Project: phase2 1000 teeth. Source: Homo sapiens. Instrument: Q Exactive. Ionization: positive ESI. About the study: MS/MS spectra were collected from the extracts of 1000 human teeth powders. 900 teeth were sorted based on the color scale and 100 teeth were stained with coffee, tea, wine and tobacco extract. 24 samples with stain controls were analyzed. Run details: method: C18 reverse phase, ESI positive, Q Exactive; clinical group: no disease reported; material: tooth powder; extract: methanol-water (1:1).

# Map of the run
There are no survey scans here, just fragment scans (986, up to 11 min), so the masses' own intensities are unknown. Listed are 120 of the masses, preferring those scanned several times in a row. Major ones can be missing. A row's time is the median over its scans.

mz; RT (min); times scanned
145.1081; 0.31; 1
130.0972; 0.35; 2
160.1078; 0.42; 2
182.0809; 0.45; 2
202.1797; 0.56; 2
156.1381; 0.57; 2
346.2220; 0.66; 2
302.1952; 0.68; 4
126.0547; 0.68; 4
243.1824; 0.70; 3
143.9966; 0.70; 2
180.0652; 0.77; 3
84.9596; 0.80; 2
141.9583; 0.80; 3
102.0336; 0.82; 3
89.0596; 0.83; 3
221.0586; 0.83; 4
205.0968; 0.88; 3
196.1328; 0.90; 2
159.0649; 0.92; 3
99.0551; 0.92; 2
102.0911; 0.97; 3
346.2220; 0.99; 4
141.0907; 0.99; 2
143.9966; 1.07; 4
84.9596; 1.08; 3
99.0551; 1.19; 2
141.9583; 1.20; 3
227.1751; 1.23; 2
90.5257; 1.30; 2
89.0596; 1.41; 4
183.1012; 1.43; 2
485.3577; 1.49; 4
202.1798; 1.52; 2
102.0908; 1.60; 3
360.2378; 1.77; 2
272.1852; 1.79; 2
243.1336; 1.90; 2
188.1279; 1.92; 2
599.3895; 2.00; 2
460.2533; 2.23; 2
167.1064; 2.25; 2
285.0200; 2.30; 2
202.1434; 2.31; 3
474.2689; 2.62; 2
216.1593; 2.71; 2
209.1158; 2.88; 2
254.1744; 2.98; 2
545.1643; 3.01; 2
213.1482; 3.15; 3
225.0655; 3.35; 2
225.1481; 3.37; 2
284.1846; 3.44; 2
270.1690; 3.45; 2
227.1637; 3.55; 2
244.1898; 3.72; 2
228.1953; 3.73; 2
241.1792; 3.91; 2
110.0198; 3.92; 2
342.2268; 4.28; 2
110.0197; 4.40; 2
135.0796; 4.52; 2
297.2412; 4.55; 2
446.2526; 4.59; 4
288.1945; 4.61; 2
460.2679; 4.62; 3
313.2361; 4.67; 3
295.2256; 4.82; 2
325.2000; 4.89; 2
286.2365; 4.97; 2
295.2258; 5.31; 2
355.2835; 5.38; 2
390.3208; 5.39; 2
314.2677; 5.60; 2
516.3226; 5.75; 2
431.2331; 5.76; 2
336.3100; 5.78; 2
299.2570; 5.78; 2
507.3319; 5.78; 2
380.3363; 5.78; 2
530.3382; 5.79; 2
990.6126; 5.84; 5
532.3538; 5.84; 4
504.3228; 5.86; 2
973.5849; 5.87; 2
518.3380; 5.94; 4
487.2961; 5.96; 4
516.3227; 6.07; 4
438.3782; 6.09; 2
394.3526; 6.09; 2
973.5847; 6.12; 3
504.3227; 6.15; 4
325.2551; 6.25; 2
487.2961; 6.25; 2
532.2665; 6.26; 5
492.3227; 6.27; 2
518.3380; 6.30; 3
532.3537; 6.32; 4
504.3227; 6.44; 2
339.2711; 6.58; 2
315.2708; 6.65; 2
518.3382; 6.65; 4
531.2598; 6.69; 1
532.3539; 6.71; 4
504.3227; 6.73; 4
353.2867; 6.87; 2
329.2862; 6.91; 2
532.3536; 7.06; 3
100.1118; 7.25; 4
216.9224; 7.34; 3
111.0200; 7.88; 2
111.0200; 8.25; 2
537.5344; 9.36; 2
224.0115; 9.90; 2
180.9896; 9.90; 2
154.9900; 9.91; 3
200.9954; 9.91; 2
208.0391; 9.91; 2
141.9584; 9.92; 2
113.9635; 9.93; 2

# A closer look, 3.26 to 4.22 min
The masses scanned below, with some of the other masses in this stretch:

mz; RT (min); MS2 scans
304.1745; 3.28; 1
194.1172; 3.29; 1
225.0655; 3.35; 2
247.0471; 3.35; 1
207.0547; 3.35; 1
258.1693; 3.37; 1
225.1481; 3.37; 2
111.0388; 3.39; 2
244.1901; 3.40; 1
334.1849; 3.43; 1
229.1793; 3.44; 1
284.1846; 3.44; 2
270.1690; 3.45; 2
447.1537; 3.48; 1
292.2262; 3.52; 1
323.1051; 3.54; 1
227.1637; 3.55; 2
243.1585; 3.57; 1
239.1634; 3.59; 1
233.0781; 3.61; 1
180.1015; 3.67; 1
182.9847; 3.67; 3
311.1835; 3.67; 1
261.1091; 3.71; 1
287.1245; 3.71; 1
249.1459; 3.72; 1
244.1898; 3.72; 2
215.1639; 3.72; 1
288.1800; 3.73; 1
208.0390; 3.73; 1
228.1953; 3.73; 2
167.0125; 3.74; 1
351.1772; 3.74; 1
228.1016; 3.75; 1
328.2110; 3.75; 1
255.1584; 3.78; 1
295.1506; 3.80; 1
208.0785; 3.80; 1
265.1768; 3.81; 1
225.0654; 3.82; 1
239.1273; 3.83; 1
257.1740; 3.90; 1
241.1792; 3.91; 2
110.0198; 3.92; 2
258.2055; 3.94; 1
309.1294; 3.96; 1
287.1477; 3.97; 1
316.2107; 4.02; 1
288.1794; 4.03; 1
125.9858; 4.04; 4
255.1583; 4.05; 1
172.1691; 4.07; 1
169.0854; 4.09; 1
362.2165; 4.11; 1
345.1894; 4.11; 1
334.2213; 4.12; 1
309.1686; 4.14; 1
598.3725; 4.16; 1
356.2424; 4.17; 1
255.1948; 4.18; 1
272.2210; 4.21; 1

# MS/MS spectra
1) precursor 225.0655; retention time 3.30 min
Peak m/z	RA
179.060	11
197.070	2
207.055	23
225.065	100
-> [M+H]+ of C13H8N2O2, probably phenazine-1-carboxylic acid, O=C(O)c1cccc2nc3ccccc3nc12. (p = 0.90). Class: Diazanaphthalenes.
Chance of each structure for C13H8N2O2 [M+H]+:
- phenazine-1-carboxylic acid, O=C(O)c1cccc2nc3ccccc3nc12, p=90%
- none of these, p=10%
Assigned peaks:
- 179.060 = C12H7N2+ (loss of CH2O2)
- 197.070 = C12H9N2O+ (loss of CO)
- 207.055 = C13H7N2O+ (loss of H2O)
- 225.065 = precursor

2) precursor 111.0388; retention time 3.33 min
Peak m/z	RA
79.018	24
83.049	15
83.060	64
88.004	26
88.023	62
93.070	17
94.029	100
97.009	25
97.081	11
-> Not annotated.

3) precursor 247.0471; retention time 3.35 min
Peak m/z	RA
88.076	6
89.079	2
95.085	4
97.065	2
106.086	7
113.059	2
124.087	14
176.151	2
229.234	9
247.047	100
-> Appears at about the same time as scan 1, and the two masses fit one molecule, C13H8N2O2, as [M+H]+ there and [M+Na]+ here. That would make the ion C13H8N2NaO2+.

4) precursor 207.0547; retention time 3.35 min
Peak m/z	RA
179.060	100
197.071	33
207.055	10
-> Appears at about the same time as scan 1, and the two masses fit one molecule, C13H8N2O2, as [M+H]+ there and [M+H-H2O]+ here. [M+H-H2O]+ of C13H8N2O2, probably phenazine-1-carboxylic acid, O=C(O)c1cccc2nc3ccccc3nc12. (p = 0.80).
Chance of each structure for C13H8N2O2 [M+H-H2O]+:
- phenazine-1-carboxylic acid, O=C(O)c1cccc2nc3ccccc3nc12, p=80%
- none of these, p=20%
Assigned peaks:
- 179.060 = C12H7N2+ (loss of CO)
- 207.055 = precursor

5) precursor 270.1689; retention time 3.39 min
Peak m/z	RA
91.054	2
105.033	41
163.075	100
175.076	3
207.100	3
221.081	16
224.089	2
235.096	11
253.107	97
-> Best ion formula, uncertain: C14H24NO4+. A better scan would help confirm this. Some main peaks are unassigned, so the spectrum may be mixed.

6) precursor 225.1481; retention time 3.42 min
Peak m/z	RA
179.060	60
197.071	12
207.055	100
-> Ion formula C13H21O3+; adduct and structure open. A better scan would help confirm this.

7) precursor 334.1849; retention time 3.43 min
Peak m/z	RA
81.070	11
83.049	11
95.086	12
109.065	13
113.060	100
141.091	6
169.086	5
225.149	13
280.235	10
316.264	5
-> C15H28NO7+; most likely C15H24O7 as [M+NH4]+. No structure assigned. A better scan would help confirm this. (p = 0.90).
Chance of each structure for C15H24O7 [M+NH4]+:
- C=CC(=O)OCCOCCOCCOCCOC(=O)C(=C)C, p=12%
- none of these, p=88%
Assigned peaks:
- 81.070 = C6H9+
- 83.049 = C5H7O+
- 95.086 = C7H11+
- 109.065 = C7H9O+
- 113.060 = C6H9O2+
- 141.091 = C8H13O2+
- 169.086 = C9H13O3+
- 225.149 = C13H21O3+

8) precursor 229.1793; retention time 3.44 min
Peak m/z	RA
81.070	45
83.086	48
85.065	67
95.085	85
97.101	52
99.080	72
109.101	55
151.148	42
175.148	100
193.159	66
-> Ion formula C13H25O3+; adduct and structure open. (p = 1.00).
Assigned peaks:
- 81.070 = C6H9+
- 83.086 = C6H11+
- 85.065 = C5H9O+
- 95.085 = C7H11+
- 97.101 = C7H13+
- 99.080 = C6H11O+
- 109.101 = C8H13+
- 151.148 = C11H19+ (loss of C2H6O3)
- 175.148 = C13H19+ (loss of 3 H2O)
- 193.159 = C13H21O+ (loss of 2 H2O)

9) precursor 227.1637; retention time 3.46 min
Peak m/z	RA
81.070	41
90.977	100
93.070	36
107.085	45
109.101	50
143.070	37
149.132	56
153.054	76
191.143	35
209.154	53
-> C13H23O3+; most likely C13H22O3 as [M+H]+. No structure assigned. (p = 0.82).
Assigned peaks:
- 81.070 = C6H9+
- 93.070 = C7H9+
- 107.085 = C8H11+
- 109.101 = C8H13+
- 143.070 = C7H11O3+ (loss of C6H12)
- 149.132 = C11H17+ (loss of C2H6O3)
- 191.143 = C13H19O+ (loss of 2 H2O)
- 209.154 = C13H21O2+ (loss of H2O)

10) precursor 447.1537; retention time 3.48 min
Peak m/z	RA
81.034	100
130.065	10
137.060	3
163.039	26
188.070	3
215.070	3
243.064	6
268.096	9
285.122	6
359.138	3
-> C25H23N2O6+; most likely C25H22N2O6 as [M+H]+. No structure assigned. (p = 0.99). Class: Carboxylic acids and derivatives.
Chance of each structure for C25H22N2O6 [M+H]+:
- O=C(O)C(Cc1c[nH]c2ccccc12)N(Cc1ccco1)C(=O)C=Cc1ccc(O)c(O)c1 (in silico), p=22%
- none of these, p=78%
Assigned peaks:
- 81.034 = C5H5O+
- 130.065 = C9H8N+
- 163.039 = C9H7O3+
- 243.064 = C14H11O4+
- 268.096 = C16H14NO3+
- 285.122 = C16H17N2O3+

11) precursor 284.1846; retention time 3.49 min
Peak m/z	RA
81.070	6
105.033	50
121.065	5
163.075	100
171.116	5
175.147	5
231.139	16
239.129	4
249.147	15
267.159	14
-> Best ion formula, uncertain: C15H26NO4+.

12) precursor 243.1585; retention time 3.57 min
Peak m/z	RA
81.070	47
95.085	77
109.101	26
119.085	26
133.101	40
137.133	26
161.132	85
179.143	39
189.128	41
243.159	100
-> Tentatively the lipid FA 13:2;O2 (C13H22O4, [M+H]+). (p = 0.51).
Assigned peaks:
- 81.070 = C6H9+
- 95.085 = C7H11+
- 109.101 = C8H13+
- 119.085 = C9H11+
- 133.101 = C10H13+
- 137.133 = C10H17+
- 161.132 = C12H17+
- 179.143 = C12H19O+ (loss of CH2O2 + H2O)
- 189.128 = C13H17O+ (loss of 3 H2O)
- 243.159 = precursor

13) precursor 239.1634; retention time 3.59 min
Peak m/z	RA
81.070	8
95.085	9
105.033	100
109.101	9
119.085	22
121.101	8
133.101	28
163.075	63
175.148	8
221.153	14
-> Ion formula C14H23O3+; adduct and structure open. (p = 0.96).
Assigned peaks:
- 81.070 = C6H9+
- 95.085 = C7H11+
- 105.033 = C7H5O+
- 109.101 = C8H13+
- 119.085 = C9H11+
- 121.101 = C9H13+
- 133.101 = C10H13+
- 175.148 = C13H19+ (loss of CH2O2 + H2O)
- 221.153 = C14H21O2+ (loss of H2O)

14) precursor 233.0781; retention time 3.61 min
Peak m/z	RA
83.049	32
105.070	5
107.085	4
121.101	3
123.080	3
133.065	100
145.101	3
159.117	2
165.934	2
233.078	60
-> Best ion formula, uncertain: C11H14NaO4+. The call may need more than this one scan. (p = 0.68).
Assigned peaks:
- 83.049 = C5H7O+
- 105.070 = C8H9+
- 107.085 = C8H11+
- 133.065 = C9H9O+
- 233.078 = precursor

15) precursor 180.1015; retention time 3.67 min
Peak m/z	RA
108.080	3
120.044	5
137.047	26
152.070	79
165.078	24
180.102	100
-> Tentatively ethyl 4-(methylamino)benzoate, CCOC(=O)c1ccc(NC)cc1 (C10H13NO2, [M+H]+). (p = 0.54). Class: Benzene and substituted derivatives.
Chance of each structure for C10H13NO2 [M+H]+:
- ethyl 4-(methylamino)benzoate, CCOC(=O)c1ccc(NC)cc1, p=54%
- none of these, p=46%
Assigned peaks:
- 120.044 = C7H6NO+ (loss of C3H8O)
- 137.047 = C7H7NO2+•
- 152.070 = C8H10NO2+ (loss of C2H4)
- 165.078 = C9H11NO2+•
- 180.102 = precursor

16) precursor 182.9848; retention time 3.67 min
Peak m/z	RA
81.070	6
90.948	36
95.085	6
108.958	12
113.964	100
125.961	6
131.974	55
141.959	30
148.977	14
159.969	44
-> Reads as inorganic or metal-containing ion. (p = 0.80)

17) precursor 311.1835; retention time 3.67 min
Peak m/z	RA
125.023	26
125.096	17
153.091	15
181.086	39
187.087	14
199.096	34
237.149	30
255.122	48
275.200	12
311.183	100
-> Tentative formulas, best first: C17H27O5+, score 0.21. Precursor loses C4H8 to 255.122. By mass alone: 153.091 C9H13O2+, 125.096 C8H13O+, 125.023 C6H5O3+.

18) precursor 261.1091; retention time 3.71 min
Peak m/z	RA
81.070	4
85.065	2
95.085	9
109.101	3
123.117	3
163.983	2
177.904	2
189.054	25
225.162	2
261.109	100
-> Best ion formula, uncertain: C13H18NaO4+.

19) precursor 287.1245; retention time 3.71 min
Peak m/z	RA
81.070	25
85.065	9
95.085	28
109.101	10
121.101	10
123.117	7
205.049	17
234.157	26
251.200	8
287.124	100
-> Best ion formula, uncertain: C15H20NaO4+. (p = 0.79).
Assigned peaks:
- 81.070 = C6H9+
- 85.065 = C5H9O+
- 95.085 = C7H11+
- 109.101 = C8H13+
- 121.101 = C9H13+
- 123.117 = C9H15+
- 287.124 = precursor

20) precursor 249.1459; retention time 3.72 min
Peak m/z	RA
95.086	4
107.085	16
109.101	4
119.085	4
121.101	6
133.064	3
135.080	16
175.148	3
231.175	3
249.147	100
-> C13H22NaO3+; most likely C13H22O3 as [M+Na]+. No structure assigned. This ion alone may not settle the call. (p = 0.77).
Assigned peaks:
- 95.086 = C7H11+
- 107.085 = C8H11+
- 109.101 = C8H13+
- 119.085 = C9H11+
- 121.101 = C9H13+
- 133.064 = C9H9O+
- 135.080 = C9H11O+
- 175.148 = C13H19+
- 249.147 = precursor

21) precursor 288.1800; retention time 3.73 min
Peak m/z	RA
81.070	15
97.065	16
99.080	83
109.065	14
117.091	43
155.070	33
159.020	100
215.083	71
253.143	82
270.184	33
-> C14H26NO5+; most likely C14H22O5 as [M+NH4]+. No structure assigned. A better scan would help confirm this. (p = 0.92).
Assigned peaks:
- 81.070 = C6H9+
- 97.065 = C6H9O+
- 99.080 = C6H11O+
- 109.065 = C7H9O+
- 117.091 = C6H13O2+
- 155.070 = C8H11O3+
- 253.143 = C14H21O4+ (loss of H2O + NH3)

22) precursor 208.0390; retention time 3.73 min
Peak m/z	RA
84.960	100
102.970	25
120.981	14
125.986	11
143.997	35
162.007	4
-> Likely calcium adduct ion: CaC7H10N3O2+. (p = 0.80)

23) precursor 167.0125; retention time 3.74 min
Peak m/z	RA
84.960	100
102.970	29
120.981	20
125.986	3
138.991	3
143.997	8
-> Reads as inorganic or metal-containing ion. (p = 0.80)

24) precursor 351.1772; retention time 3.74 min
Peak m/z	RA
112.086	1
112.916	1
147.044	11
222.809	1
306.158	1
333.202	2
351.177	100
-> C17H28NaO6+; most likely C17H28O6 as [M+Na]+. No structure assigned. This ion alone may not settle the call. (p = 0.80).
Assigned peaks:
- 147.044 = C9H7O2+
- 351.177 = precursor

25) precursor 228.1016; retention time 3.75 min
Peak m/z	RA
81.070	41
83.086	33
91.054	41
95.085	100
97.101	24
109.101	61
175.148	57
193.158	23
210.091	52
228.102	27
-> C14H14NO2+; most likely C14H13NO2 as [M+H]+. No structure assigned.

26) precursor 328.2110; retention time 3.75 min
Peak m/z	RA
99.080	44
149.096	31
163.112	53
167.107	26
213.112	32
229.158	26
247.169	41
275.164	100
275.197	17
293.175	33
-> C17H30NO5+; most likely C17H26O5 as [M+NH4]+. No structure assigned. (p = 0.99).
Assigned peaks:
- 99.080 = C6H11O+
- 149.096 = C10H13O+
- 163.112 = C11H15O+
- 167.107 = C10H15O2+
- 213.112 = C11H17O4+
- 229.158 = C16H21O+
- 247.169 = C16H23O2+
- 275.164 = C17H23O3+ (loss of 2 H2O + NH3)
- 293.175 = C17H25O4+ (loss of H2O + NH3)

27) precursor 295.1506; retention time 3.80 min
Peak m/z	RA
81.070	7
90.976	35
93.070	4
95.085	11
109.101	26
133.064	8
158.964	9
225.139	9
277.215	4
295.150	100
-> Ion formula C14H24NaO5+; adduct and structure open. This ion alone may not settle the call. (p = 0.98).
Assigned peaks:
- 81.070 = C6H9+
- 93.070 = C7H9+
- 95.085 = C7H11+
- 109.101 = C8H13+
- 133.064 = C9H9O+
- 295.150 = precursor

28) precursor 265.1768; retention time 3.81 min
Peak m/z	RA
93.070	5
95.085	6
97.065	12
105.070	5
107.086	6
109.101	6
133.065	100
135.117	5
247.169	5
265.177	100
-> Best ion formula, uncertain: C14H26NaO3+. This ion alone may not settle the call.

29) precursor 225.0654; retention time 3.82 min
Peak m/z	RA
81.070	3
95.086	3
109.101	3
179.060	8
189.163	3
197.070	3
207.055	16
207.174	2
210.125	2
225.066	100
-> Tentatively phenazine-1-carboxylic acid, O=C(O)c1cccc2nc3ccccc3nc12 (C13H8N2O2, [M+H]+). (p = 0.58).
Chance of each structure for C13H8N2O2 [M+H]+:
- phenazine-1-carboxylic acid, O=C(O)c1cccc2nc3ccccc3nc12, p=58%
- none of these, p=42%
Assigned peaks:
- 179.060 = C12H7N2+ (loss of CH2O2)
- 197.070 = C12H9N2O+ (loss of CO)
- 207.055 = C13H7N2O+ (loss of H2O)
- 225.066 = precursor

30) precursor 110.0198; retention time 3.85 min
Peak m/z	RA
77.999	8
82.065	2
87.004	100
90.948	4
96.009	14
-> Reads as inorganic or metal-containing ion. (p = 0.92)

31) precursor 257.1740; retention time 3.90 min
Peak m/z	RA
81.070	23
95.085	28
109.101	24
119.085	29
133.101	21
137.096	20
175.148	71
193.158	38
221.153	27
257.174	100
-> Tentatively the lipid FA 14:2;O2 (C14H24O4, [M+H]+). (p = 0.66).
Assigned peaks:
- 81.070 = C6H9+
- 95.085 = C7H11+
- 109.101 = C8H13+
- 119.085 = C9H11+
- 133.101 = C10H13+
- 137.096 = C9H13O+
- 175.148 = C13H19+
- 193.158 = C13H21O+ (loss of CH2O2 + H2O)
- 221.153 = C14H21O2+ (loss of 2 H2O)
- 257.174 = precursor

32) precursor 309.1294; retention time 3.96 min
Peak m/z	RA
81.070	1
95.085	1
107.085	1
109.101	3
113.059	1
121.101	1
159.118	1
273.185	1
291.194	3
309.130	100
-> Best ion formula, uncertain: C14H22NaO6+. This ion alone may not settle the call. (p = 0.74).
Assigned peaks:
- 81.070 = C6H9+
- 95.085 = C7H11+
- 107.085 = C8H11+
- 109.101 = C8H13+
- 113.059 = C6H9O2+
- 121.101 = C9H13+
- 309.130 = precursor

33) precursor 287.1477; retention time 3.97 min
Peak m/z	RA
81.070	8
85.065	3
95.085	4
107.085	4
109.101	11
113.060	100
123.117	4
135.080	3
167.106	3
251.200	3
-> Tentatively C=C(C)C(=O)OCCOCCOCCOC(=O)C(=C)C (C14H22O6, [M+H]+). (p = 0.66).
Chance of each structure for C14H22O6 [M+H]+:
- C=C(C)C(=O)OCCOCCOCCOC(=O)C(=C)C, p=66%
- none of these, p=34%
Assigned peaks:
- 81.070 = C6H9+
- 95.085 = C7H11+
- 109.101 = C8H13+
- 113.060 = C6H9O2+

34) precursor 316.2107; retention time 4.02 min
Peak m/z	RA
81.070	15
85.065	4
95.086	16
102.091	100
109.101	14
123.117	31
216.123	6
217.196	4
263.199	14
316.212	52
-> Tentative formulas, best first: C16H30NO5+, score 0.54. Top candidate: [M+H]+ of C16H29NO5. If C16H30NO5+: peaks explained: 216.123 C10H18NO4+, 123.117 C9H15+, 109.101 C8H13+, 102.091 C5H12NO+, 95.086 C7H11+, 85.065 C5H9O+, 81.070 C6H9+.

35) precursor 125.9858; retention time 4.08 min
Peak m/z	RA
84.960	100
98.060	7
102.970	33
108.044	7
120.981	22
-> Likely calcium adduct ion: CaC3H4NO2+. (p = 0.65)

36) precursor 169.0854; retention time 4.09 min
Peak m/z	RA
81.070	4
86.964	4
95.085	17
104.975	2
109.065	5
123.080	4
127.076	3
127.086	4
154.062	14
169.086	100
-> C9H13O3+; most likely C9H12O3 as [M+H]+. No structure assigned. (p = 0.87).
Chance of each structure for C9H12O3 [M+H]+:
- methylhexahydrophthalic anhydride, CC12CCCCC1C(=O)OC2=O, p=13%
- 1-methyl-3-oxabicyclo[3.3.1]nonane-2,4-dione, CC12CCCC(C1)C(=O)OC2=O, p=6%
- 2,2-dimethyl-4,8-dioxatricyclo[4.2.1.03,7]nonan-5-one, CC1(C)C2CC3C(=O)OC1C3O2, p=4%
- none of these, p=77%
Assigned peaks:
- 81.070 = C6H9+ (loss of C3H4O3)
- 95.085 = C7H11+ (loss of C2H2O3)
- 109.065 = C7H9O+ (loss of C2H4O2)
- 123.080 = C8H11O+ (loss of CH2O2)
- 127.076 = C7H11O2+ (loss of C2H2O)
- 154.062 = C8H10O3+•
- 169.086 = precursor

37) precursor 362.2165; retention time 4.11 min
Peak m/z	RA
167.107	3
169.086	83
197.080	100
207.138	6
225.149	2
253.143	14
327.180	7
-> C17H32NO7+; most likely C17H28O7 as [M+NH4]+. No structure assigned. (p = 0.83).
Assigned peaks:
- 169.086 = C9H13O3+
- 197.080 = C10H13O4+
- 253.143 = C14H21O4+
- 327.180 = C17H27O6+ (loss of H2O + NH3)

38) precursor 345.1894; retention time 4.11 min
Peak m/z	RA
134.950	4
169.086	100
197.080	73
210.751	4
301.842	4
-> Comes out with scan 37, and together they fit one molecule, C17H28O7, as [M+NH4]+ there and [M+H]+ here. From this scan alone: Tentative formulas, best first: C17H29O7+, score 0.50.

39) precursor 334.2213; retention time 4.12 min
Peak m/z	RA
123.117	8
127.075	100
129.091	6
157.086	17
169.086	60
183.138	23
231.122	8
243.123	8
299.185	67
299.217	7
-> Best ion formula, uncertain: C16H32NO6+. A better scan would help confirm this. (p = 0.73).
Assigned peaks:
- 123.117 = C9H15+
- 127.075 = C7H11O2+
- 129.091 = C7H13O2+
- 157.086 = C8H13O3+
- 169.086 = C9H13O3+
- 183.138 = C11H19O2+
- 231.122 = C11H19O5+
- 299.185 = C16H27O5+ (loss of H2O + NH3)

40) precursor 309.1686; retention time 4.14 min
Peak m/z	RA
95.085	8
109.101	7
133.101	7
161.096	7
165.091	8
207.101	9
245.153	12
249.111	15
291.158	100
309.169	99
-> C17H25O5+; most likely C17H24O5 as [M+H]+. No structure assigned. (p = 0.96).
Assigned peaks:
- 95.085 = C7H11+
- 109.101 = C8H13+
- 133.101 = C10H13+
- 161.096 = C11H13O+
- 165.091 = C10H13O2+
- 207.101 = C12H15O3+
- 245.153 = C16H21O2+ (loss of CH2O2 + H2O)
- 291.158 = C17H23O4+ (loss of H2O)
- 309.169 = precursor

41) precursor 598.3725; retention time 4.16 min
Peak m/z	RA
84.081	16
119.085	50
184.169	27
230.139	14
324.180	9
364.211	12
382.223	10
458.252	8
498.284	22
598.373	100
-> Tentative formulas, best first: C35H52NO7+, score 0.76. If C35H52NO7+: fragment formulas: 498.284 C29H40NO6+, 458.252 C26H36NO6+, 382.223 C20H32NO6+, 364.211 C20H30NO5+, 324.180 C17H26NO5+, 230.139 C11H20NO4+, 184.169 C11H22NO+, 119.085 C9H11+.

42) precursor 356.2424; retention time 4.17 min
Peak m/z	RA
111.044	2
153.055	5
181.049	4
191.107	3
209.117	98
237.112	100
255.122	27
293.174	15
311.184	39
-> C19H34NO5+; most likely C19H30O5 as [M+NH4]+. No structure assigned. (p = 0.87).
Assigned peaks:
- 153.055 = C8H9O3+
- 209.117 = C12H17O3+
- 255.122 = C13H19O5+
- 293.174 = C17H25O4+
- 311.184 = C17H27O5+ (loss of C2H7N)

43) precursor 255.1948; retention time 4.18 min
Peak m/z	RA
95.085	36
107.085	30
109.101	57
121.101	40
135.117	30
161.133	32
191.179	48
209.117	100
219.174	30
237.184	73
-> Ion formula C15H27O3+; adduct and structure open. (p = 1.00).
Assigned peaks:
- 95.085 = C7H11+
- 107.085 = C8H11+
- 109.101 = C8H13+
- 121.101 = C9H13+
- 135.117 = C10H15+
- 161.133 = C12H17+
- 191.179 = C14H23+ (loss of CH2O2 + H2O)
- 219.174 = C15H23O+ (loss of 2 H2O)
- 237.184 = C15H25O2+ (loss of H2O)

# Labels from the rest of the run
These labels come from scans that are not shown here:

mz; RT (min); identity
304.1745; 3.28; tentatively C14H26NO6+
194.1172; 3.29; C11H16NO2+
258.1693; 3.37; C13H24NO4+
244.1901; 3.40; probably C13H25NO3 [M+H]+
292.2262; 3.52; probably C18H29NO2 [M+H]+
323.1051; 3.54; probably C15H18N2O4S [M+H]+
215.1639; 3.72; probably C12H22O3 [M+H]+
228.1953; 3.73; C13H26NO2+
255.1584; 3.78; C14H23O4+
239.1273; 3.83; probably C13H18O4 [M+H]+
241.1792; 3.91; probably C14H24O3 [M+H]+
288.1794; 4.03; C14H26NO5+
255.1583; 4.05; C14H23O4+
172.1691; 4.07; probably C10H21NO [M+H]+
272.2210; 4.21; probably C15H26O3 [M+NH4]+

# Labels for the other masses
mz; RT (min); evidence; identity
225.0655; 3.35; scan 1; likely phenazine-1-carboxylic acid, C13H8N2O2 [M+H]+
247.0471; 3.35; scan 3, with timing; probably [M+Na]+ of the molecule that gives 225.0655 (likely phenazine-1-carboxylic acid)
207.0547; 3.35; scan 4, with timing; probably [M+H-H2O]+ of the molecule that gives 225.0655 (likely phenazine-1-carboxylic acid)
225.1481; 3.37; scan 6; probably C13H21O3+
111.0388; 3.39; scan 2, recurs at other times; unknown (perhaps background, or a peak's tail)
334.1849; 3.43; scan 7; probably C15H24O7 [M+NH4]+
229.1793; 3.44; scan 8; C13H25O3+
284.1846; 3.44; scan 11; tentatively C15H26NO4+
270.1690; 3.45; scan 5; tentatively C14H24NO4+ (the spectrum may be mixed)
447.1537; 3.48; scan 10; probably C25H22N2O6 [M+H]+
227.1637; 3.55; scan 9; probably C13H22O3 [M+H]+
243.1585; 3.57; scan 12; tentatively FA 13:2;O2, C13H22O4 [M+H]+
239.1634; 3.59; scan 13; C14H23O3+
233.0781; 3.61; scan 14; tentatively C11H14NaO4+
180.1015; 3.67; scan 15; tentatively ethyl 4-(methylamino)benzoate, C10H13NO2 [M+H]+
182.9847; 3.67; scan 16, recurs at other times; probably an inorganic or metal-containing ion (perhaps background, or a peak's tail)
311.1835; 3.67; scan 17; unknown
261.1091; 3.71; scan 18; tentatively C13H18NaO4+
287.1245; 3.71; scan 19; tentatively C15H20NaO4+
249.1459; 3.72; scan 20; probably C13H22O3 [M+Na]+
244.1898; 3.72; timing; probably [M+NH4]+ of the molecule that gives 249.1459 (C13H22O3)
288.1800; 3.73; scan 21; probably C14H22O5 [M+NH4]+
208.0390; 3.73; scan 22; probably a calcium adduct ion
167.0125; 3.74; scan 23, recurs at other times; probably an inorganic or metal-containing ion (perhaps background, or a peak's tail)
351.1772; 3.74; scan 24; probably C17H28O6 [M+Na]+
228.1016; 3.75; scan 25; probably C14H13NO2 [M+H]+
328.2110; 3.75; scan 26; probably C17H26O5 [M+NH4]+
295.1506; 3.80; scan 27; probably C14H24NaO5+
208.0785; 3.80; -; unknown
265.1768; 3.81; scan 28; tentatively C14H26NaO3+
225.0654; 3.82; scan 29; tentatively phenazine-1-carboxylic acid, C13H8N2O2 [M+H]+
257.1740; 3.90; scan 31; tentatively FA 14:2;O2, C14H24O4 [M+H]+
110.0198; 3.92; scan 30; probably an inorganic or metal-containing ion
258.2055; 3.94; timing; probably [M+NH4]+ of the molecule that gives 241.1792 (C14H24O3)
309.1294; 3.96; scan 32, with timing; probably [M+Na]+ of the molecule that gives 287.1477 (tentatively C=C(C)C(=O)OCCOCCOCCOC(=O)C(=C)C), usually a lab contaminant
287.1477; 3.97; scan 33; tentatively C=C(C)C(=O)OCCOCCOCCOC(=O)C(=C)C, C14H22O6 [M+H]+, usually a lab contaminant
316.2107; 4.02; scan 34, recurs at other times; unknown (perhaps background, or a peak's tail)
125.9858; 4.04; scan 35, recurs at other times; probably a calcium adduct ion (perhaps background, or a peak's tail)
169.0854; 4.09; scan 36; probably C9H12O3 [M+H]+
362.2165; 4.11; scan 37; probably C17H28O7 [M+NH4]+
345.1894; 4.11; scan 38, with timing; probably [M+H]+ of the molecule that gives 362.2165 (C17H28O7)
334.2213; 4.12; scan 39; tentatively C16H32NO6+
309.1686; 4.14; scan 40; probably C17H24O5 [M+H]+
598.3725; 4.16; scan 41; unknown
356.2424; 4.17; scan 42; probably C19H30O5 [M+NH4]+
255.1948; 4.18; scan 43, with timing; probably [M+H]+ of the molecule that gives 272.2210 (C15H26O3)

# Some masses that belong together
- At 3.35 min, 3 masses probably come from one molecule, likely phenazine-1-carboxylic acid (C13H8N2O2): 225.0655 [M+H]+, 247.0471 [M+Na]+ and 207.0547 [M+H-H2O]+.
- At 3.72 min, 2 masses probably come from one molecule, C13H22O3: 249.1459 [M+Na]+ and 244.1898 [M+NH4]+.
- At 3.91 min, 2 masses probably come from one molecule, C14H24O3: 241.1792 [M+H]+ and 258.2055 [M+NH4]+.
- At 3.97 min, 2 masses probably come from one molecule, tentatively C=C(C)C(=O)OCCOCCOCCOC(=O)C(=C)C (C14H22O6), usually a lab contaminant: 287.1477 [M+H]+ and 309.1294 [M+Na]+.
- At 4.11 min, 2 masses probably come from one molecule, C17H28O7: 362.2165 [M+NH4]+ and 345.1894 [M+H]+.
- At 4.21 min, 2 masses probably come from one molecule, C15H26O3: 272.2210 [M+NH4]+ and 255.1948 [M+H]+.